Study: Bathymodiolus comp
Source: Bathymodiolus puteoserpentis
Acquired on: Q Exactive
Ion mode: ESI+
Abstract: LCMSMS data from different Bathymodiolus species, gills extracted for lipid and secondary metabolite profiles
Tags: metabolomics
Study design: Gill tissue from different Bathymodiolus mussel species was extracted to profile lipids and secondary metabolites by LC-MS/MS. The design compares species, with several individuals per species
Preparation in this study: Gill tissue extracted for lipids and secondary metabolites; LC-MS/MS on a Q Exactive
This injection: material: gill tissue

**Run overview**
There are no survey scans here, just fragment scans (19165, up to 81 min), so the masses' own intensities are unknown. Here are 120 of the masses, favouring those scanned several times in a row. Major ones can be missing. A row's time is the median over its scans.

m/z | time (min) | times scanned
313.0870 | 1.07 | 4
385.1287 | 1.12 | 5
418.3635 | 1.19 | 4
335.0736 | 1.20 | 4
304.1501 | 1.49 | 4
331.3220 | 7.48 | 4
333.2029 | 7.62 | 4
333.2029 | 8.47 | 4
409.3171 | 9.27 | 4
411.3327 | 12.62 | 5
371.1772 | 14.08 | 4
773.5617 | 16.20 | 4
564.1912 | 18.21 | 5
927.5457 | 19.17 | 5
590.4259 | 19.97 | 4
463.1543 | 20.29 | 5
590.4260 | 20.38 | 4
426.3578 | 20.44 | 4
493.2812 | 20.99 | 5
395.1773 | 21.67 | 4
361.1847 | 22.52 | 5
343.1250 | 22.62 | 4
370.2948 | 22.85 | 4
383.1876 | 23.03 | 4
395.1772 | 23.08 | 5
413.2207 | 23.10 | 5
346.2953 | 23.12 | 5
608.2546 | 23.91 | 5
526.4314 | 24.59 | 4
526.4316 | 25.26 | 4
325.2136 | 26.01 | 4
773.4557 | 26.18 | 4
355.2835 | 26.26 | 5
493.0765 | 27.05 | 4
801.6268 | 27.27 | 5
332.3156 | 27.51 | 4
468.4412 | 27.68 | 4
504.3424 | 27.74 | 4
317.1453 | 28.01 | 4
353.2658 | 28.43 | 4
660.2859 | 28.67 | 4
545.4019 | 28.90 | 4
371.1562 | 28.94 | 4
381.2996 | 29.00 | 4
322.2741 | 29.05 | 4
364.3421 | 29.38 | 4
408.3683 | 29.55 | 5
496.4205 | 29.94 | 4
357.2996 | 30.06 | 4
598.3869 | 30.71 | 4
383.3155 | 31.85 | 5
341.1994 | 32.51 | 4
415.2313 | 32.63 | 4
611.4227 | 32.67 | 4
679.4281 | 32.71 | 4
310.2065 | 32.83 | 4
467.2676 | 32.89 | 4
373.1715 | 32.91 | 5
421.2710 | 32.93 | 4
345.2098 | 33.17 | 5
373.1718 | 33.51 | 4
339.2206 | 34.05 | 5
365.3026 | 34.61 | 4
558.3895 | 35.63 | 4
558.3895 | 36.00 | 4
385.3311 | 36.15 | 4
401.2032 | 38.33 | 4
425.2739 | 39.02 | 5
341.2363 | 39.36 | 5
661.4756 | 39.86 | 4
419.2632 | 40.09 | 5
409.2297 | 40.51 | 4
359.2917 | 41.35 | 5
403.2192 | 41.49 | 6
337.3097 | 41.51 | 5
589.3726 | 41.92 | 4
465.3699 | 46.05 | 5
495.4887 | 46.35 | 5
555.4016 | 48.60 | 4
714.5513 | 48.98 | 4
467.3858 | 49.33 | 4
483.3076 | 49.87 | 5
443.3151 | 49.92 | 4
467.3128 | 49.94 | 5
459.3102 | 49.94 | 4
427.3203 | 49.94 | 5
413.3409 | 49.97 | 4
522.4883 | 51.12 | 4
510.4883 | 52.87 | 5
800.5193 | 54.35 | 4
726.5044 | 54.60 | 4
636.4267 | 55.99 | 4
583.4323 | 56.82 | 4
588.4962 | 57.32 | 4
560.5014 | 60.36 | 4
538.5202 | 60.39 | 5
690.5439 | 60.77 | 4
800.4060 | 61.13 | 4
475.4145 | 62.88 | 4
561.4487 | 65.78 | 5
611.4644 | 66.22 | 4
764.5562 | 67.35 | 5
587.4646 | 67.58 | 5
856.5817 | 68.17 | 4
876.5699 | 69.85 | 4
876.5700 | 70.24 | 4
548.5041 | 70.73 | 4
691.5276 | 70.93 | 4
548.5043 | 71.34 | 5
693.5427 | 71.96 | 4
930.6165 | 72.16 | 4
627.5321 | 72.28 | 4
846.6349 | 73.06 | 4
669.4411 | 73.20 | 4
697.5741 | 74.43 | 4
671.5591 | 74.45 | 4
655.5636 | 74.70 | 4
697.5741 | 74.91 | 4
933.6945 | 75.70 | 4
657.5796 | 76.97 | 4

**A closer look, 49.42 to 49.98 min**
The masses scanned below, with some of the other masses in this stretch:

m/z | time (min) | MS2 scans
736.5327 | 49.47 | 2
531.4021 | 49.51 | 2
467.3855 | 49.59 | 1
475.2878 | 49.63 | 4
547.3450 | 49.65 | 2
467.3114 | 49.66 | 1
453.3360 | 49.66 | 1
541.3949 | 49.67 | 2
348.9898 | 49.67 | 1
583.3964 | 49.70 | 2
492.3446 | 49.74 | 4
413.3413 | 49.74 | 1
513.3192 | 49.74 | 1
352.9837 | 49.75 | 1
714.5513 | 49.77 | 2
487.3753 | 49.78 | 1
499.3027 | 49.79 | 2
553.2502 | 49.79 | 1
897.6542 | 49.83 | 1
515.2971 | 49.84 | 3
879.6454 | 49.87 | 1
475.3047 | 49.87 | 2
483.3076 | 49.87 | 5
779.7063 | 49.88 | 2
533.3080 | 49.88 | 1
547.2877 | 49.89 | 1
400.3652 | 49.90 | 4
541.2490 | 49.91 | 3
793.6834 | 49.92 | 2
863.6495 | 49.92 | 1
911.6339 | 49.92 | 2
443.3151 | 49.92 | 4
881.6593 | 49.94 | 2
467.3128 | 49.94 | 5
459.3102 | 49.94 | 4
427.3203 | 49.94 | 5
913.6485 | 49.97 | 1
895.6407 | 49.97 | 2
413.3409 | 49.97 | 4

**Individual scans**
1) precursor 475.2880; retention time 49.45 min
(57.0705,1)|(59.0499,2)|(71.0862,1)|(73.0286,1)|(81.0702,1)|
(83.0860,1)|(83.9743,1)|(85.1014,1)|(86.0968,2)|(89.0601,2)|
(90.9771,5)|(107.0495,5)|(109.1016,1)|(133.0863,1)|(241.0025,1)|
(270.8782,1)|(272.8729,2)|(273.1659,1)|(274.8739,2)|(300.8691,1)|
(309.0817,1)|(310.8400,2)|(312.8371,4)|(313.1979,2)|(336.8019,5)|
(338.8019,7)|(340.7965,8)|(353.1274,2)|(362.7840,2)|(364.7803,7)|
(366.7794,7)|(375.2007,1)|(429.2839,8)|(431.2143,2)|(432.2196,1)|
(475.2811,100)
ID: Precursor loses CH2O2 to 429.2839. By mass alone: 133.0863 C6H13O3+, 109.1016 C8H13+, 107.0495 C7H7O+, 89.0601 C4H9O2+, 86.0968 C5H12N+, 85.1014 C6H13+, 83.0860 C6H11+, 81.0702 C6H9+, 73.0286 C3H5O2+, 71.0862 C5H11+, 57.0705 C4H9+.

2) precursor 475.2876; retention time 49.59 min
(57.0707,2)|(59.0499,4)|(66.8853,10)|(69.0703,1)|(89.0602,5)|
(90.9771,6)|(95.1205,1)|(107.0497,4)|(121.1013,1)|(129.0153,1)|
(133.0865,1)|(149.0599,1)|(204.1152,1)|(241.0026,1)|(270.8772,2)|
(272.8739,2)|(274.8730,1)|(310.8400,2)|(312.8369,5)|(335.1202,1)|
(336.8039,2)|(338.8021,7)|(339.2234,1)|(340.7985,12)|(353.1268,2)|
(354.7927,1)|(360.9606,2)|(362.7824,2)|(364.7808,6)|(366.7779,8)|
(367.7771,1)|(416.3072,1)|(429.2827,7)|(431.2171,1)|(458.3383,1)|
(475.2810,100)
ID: Precursor loses CH2O2 to 429.2827. By mass alone: 133.0865 C6H13O3+, 121.1013 C9H13+, 107.0497 C7H7O+, 89.0602 C4H9O2+, 69.0703 C5H9+, 59.0499 C3H7O+.

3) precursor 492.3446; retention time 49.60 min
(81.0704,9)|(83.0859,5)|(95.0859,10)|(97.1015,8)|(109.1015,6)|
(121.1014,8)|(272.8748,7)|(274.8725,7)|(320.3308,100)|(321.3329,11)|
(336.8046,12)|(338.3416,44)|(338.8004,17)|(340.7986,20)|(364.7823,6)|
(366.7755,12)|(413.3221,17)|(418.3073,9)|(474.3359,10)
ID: Ion formula C25H51NO6P+; adduct and structure open.

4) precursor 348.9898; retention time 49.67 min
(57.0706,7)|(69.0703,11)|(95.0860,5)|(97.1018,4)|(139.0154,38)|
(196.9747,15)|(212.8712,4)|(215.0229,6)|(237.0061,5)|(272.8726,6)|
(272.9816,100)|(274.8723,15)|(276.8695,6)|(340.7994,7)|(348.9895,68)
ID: Ion formula C9H18Cl3NaO4P+; adduct and structure open.

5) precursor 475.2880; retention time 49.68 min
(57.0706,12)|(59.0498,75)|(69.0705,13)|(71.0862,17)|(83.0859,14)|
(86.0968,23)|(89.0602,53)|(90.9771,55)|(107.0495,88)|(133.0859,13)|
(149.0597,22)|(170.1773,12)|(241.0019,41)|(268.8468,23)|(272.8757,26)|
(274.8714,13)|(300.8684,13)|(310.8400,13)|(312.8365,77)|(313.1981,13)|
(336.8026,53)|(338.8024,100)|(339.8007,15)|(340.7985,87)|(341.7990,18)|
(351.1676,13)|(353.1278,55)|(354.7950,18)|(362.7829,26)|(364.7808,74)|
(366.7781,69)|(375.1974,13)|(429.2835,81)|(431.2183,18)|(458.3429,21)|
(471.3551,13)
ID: Precursor loses CH2O2 to 429.2835. By mass alone: 133.0859 C6H13O3+, 107.0495 C7H7O+, 89.0602 C4H9O2+, 86.0968 C5H12N+, 83.0859 C6H11+, 71.0862 C5H11+, 69.0705 C5H9+, 59.0498 C3H7O+.

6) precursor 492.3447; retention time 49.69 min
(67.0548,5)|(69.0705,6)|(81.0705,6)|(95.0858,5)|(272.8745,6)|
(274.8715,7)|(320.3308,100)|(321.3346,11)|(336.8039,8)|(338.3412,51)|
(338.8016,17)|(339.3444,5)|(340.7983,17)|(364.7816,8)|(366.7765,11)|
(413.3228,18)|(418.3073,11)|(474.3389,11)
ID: Ion formula C25H51NO6P+; adduct and structure open.

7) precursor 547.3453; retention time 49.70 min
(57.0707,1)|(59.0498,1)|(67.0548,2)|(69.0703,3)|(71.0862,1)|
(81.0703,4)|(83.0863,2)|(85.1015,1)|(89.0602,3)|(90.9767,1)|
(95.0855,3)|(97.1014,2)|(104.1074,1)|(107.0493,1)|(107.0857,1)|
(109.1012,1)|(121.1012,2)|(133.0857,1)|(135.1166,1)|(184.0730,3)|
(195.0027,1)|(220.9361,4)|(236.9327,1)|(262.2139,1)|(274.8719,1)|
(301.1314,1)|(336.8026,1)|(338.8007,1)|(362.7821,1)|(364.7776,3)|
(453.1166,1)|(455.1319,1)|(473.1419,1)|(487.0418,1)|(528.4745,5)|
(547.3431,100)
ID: By mass alone: 121.1012 C9H13+, 109.1012 C8H13+, 107.0857 C8H11+, 107.0493 C7H7O+, 104.1074 C5H14NO+, 97.1014 C7H13+, 95.0855 C7H11+, 89.0602 C4H9O2+, 85.1015 C6H13+, 83.0863 C6H11+, 81.0703 C6H9+, 71.0862 C5H11+, 69.0703 C5H9+, 67.0548 C5H7+, 59.0498 C3H7O+.

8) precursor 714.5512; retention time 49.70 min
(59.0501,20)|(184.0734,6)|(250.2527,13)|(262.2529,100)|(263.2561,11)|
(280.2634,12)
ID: Probably HexCer 34:2;O3, C40H75NO9, as [M+H]+.
Annotated peaks: 59.0501 C3H7O+; 250.2527 C17H32N+; 262.2529 C18H32N+; 280.2634 C18H34NO+

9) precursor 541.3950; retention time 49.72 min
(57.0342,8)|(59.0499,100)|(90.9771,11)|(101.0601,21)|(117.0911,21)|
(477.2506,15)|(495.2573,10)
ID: Tentatively PPG (9), CC(O)COC(C)COC(C)COC(C)COC(C)COC(C)COC(C)COC(C)COC(C)CO (C27H56O10, [M+H]+). Class: Organooxygen compounds.
Possible structures for C27H56O10 [M+H]+ (probability): PPG (9), CC(O)COC(C)COC(C)COC(C)COC(C)COC(C)COC(C)COC(C)COC(C)CO (0.61); none of these (0.39)
Annotated peaks: 57.0342 C3H5O+; 59.0499 C3H7O+; 101.0601 C5H9O2+; 117.0911 C6H13O2+

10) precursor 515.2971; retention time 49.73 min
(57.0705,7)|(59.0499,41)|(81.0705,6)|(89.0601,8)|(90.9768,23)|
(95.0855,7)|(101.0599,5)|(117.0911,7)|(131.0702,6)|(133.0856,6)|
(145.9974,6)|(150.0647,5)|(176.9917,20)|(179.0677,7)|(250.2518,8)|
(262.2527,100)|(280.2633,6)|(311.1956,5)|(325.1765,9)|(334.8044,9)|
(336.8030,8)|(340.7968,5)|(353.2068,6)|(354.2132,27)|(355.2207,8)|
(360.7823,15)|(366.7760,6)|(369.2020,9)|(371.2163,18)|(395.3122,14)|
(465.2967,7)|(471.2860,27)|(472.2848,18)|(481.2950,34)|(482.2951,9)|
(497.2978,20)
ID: By mass alone: 131.0702 C6H11O3+, 117.0911 C6H13O2+, 101.0599 C5H9O2+, 95.0855 C7H11+, 89.0601 C4H9O2+, 81.0705 C6H9+, 59.0499 C3H7O+, 57.0705 C4H9+.

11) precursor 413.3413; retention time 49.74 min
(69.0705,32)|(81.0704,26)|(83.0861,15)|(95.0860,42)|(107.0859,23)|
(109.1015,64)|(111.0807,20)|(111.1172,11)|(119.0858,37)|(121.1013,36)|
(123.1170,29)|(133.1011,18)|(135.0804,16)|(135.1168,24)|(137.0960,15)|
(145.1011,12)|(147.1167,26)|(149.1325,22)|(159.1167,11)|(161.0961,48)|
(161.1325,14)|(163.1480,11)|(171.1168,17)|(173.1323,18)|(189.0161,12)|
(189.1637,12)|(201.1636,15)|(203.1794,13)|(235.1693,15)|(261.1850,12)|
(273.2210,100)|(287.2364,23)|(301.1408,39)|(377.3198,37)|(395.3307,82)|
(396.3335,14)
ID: C28H45O2+; most likely C28H44O2 as [M+H]+. No structure assigned.
Possible structures for C28H44O2 [M+H]+ (probability): 1alpha-hydroxyvitamin D2, C=C1C(=CC=C2CCCC3(C)C2CCC3C(C)C=CC(C)C(C)C)CC(O)CC1O (0.09); 25-hydroxyvitamin D2, C=C1CCC(O)CC1=CC=C1CCCC2(C)C1CCC2C(C)C=CC(C)C(C)(C)O (0.08); CC1C(O)CCC2(C)C1CCC1(C)C3CCC4(C)CCC(C)(C)CC4C3=CC(=O)C12 (0.05); C=C1CC(=C)C(O)CC1=CC=C1CCCC2(C)C1CCC2C(C)CCCC(C)(C)O (0.04); none of these (0.74)
Annotated peaks: 69.0705 C5H9+; 81.0704 C6H9+; 83.0861 C6H11+; 95.0860 C7H11+; 107.0859 C8H11+; 109.1015 C8H13+; 111.0807 C7H11O+; 111.1172 C8H15+; 119.0858 C9H11+; 121.1013 C9H13+; 123.1170 C9H15+; 133.1011 C10H13+; 135.0804 C9H11O+; 135.1168 C10H15+; 137.0960 C9H13O+; 145.1011 C11H13+; 147.1167 C11H15+; 149.1325 C11H17+; 159.1167 C12H15+; 161.0961 C11H13O+; 161.1325 C12H17+; 163.1480 C12H19+; 171.1168 C13H15+; 173.1323 C13H17+; 189.1637 C14H21+; 201.1636 C15H21+; 203.1794 C15H23+; 235.1693 C15H23O2+; 261.1850 C17H25O2+; 395.3307 C28H43O+

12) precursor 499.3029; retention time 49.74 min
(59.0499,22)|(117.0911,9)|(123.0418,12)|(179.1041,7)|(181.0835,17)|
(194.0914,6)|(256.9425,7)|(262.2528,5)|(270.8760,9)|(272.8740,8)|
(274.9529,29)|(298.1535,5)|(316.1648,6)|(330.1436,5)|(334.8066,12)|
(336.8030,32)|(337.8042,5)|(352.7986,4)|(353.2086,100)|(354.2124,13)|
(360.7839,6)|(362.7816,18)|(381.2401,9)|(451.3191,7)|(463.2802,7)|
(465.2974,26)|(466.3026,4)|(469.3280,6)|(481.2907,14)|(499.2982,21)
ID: Ion formula probably C28H44NaO6+.

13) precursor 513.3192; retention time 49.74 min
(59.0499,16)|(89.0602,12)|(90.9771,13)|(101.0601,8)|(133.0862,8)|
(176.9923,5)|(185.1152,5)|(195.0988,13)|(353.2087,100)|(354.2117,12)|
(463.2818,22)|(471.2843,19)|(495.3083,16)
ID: C29H46NaO6+; most likely C29H46O6 as [M+Na]+. No structure assigned.
Annotated peaks: 59.0499 C3H7O+; 101.0601 C5H9O2+; 185.1152 C8H18NaO3+; 195.0988 C9H16NaO3+; 353.2087 C21H30NaO3+; 495.3083 C29H44NaO5+

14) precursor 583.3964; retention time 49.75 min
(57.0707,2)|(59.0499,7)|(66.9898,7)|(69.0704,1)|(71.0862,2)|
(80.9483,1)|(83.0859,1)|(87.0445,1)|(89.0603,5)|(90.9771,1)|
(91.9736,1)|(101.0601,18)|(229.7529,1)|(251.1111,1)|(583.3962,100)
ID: By mass alone: 101.0601 C5H9O2+, 89.0603 C4H9O2+, 87.0445 C4H7O2+, 71.0862 C5H11+, 69.0704 C5H9+, 59.0499 C3H7O+.

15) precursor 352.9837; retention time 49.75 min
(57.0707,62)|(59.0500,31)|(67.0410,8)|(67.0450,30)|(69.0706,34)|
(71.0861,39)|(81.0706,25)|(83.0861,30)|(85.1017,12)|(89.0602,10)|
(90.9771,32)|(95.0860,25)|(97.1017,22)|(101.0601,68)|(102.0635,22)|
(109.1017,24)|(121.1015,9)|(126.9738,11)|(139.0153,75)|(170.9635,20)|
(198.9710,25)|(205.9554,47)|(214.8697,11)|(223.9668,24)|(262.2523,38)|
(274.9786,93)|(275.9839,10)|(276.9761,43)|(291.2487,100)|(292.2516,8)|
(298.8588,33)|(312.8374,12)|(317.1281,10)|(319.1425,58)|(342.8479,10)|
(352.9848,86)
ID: By mass alone: 121.1015 C9H13+, 109.1017 C8H13+, 101.0601 C5H9O2+, 97.1017 C7H13+, 95.0860 C7H11+, 89.0602 C4H9O2+, 85.1017 C6H13+, 83.0861 C6H11+, 81.0706 C6H9+, 71.0861 C5H11+, 69.0706 C5H9+.

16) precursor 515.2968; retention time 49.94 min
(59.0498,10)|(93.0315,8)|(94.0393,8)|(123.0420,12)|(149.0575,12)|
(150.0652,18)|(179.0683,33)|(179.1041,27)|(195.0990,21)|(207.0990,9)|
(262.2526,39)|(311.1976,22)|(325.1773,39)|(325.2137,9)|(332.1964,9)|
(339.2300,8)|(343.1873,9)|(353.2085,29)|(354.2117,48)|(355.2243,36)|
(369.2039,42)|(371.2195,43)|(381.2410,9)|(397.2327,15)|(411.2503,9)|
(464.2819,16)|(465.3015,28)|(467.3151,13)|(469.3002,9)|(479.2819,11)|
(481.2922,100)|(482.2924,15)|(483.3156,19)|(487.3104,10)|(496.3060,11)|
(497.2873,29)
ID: Precursor loses H2O to 497.2873. By mass alone: 59.0498 C3H7O+.

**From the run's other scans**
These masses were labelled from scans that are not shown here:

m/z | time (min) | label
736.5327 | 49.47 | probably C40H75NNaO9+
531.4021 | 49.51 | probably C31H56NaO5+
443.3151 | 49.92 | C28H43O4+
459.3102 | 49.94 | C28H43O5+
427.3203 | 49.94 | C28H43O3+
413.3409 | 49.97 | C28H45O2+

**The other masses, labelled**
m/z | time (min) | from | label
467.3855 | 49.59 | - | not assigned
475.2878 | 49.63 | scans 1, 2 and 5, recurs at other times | not assigned (perhaps background, or a peak's tail)
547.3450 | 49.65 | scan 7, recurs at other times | not assigned (perhaps background, or a peak's tail)
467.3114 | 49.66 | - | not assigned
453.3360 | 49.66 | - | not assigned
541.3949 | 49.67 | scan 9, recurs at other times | tentatively PPG (9), C27H56O10 [M+H]+, usually a lab contaminant (perhaps background, or a peak's tail)
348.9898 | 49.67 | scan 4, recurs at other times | probably C9H18Cl3NaO4P+ (perhaps background, or a peak's tail)
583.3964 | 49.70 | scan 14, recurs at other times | not assigned (perhaps background, or a peak's tail)
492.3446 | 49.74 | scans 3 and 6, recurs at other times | probably C25H51NO6P+ (perhaps background, or a peak's tail)
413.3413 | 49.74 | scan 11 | probably C28H44O2 [M+H]+
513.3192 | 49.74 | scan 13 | probably C29H46O6 [M+Na]+
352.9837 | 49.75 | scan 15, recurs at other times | not assigned (perhaps background, or a peak's tail)
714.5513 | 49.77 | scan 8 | likely HexCer 34:2;O3, C40H75NO9 [M+H]+
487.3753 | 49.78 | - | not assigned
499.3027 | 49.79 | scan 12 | tentatively C28H44NaO6+
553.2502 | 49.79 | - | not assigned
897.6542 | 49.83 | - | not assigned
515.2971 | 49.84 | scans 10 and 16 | not assigned
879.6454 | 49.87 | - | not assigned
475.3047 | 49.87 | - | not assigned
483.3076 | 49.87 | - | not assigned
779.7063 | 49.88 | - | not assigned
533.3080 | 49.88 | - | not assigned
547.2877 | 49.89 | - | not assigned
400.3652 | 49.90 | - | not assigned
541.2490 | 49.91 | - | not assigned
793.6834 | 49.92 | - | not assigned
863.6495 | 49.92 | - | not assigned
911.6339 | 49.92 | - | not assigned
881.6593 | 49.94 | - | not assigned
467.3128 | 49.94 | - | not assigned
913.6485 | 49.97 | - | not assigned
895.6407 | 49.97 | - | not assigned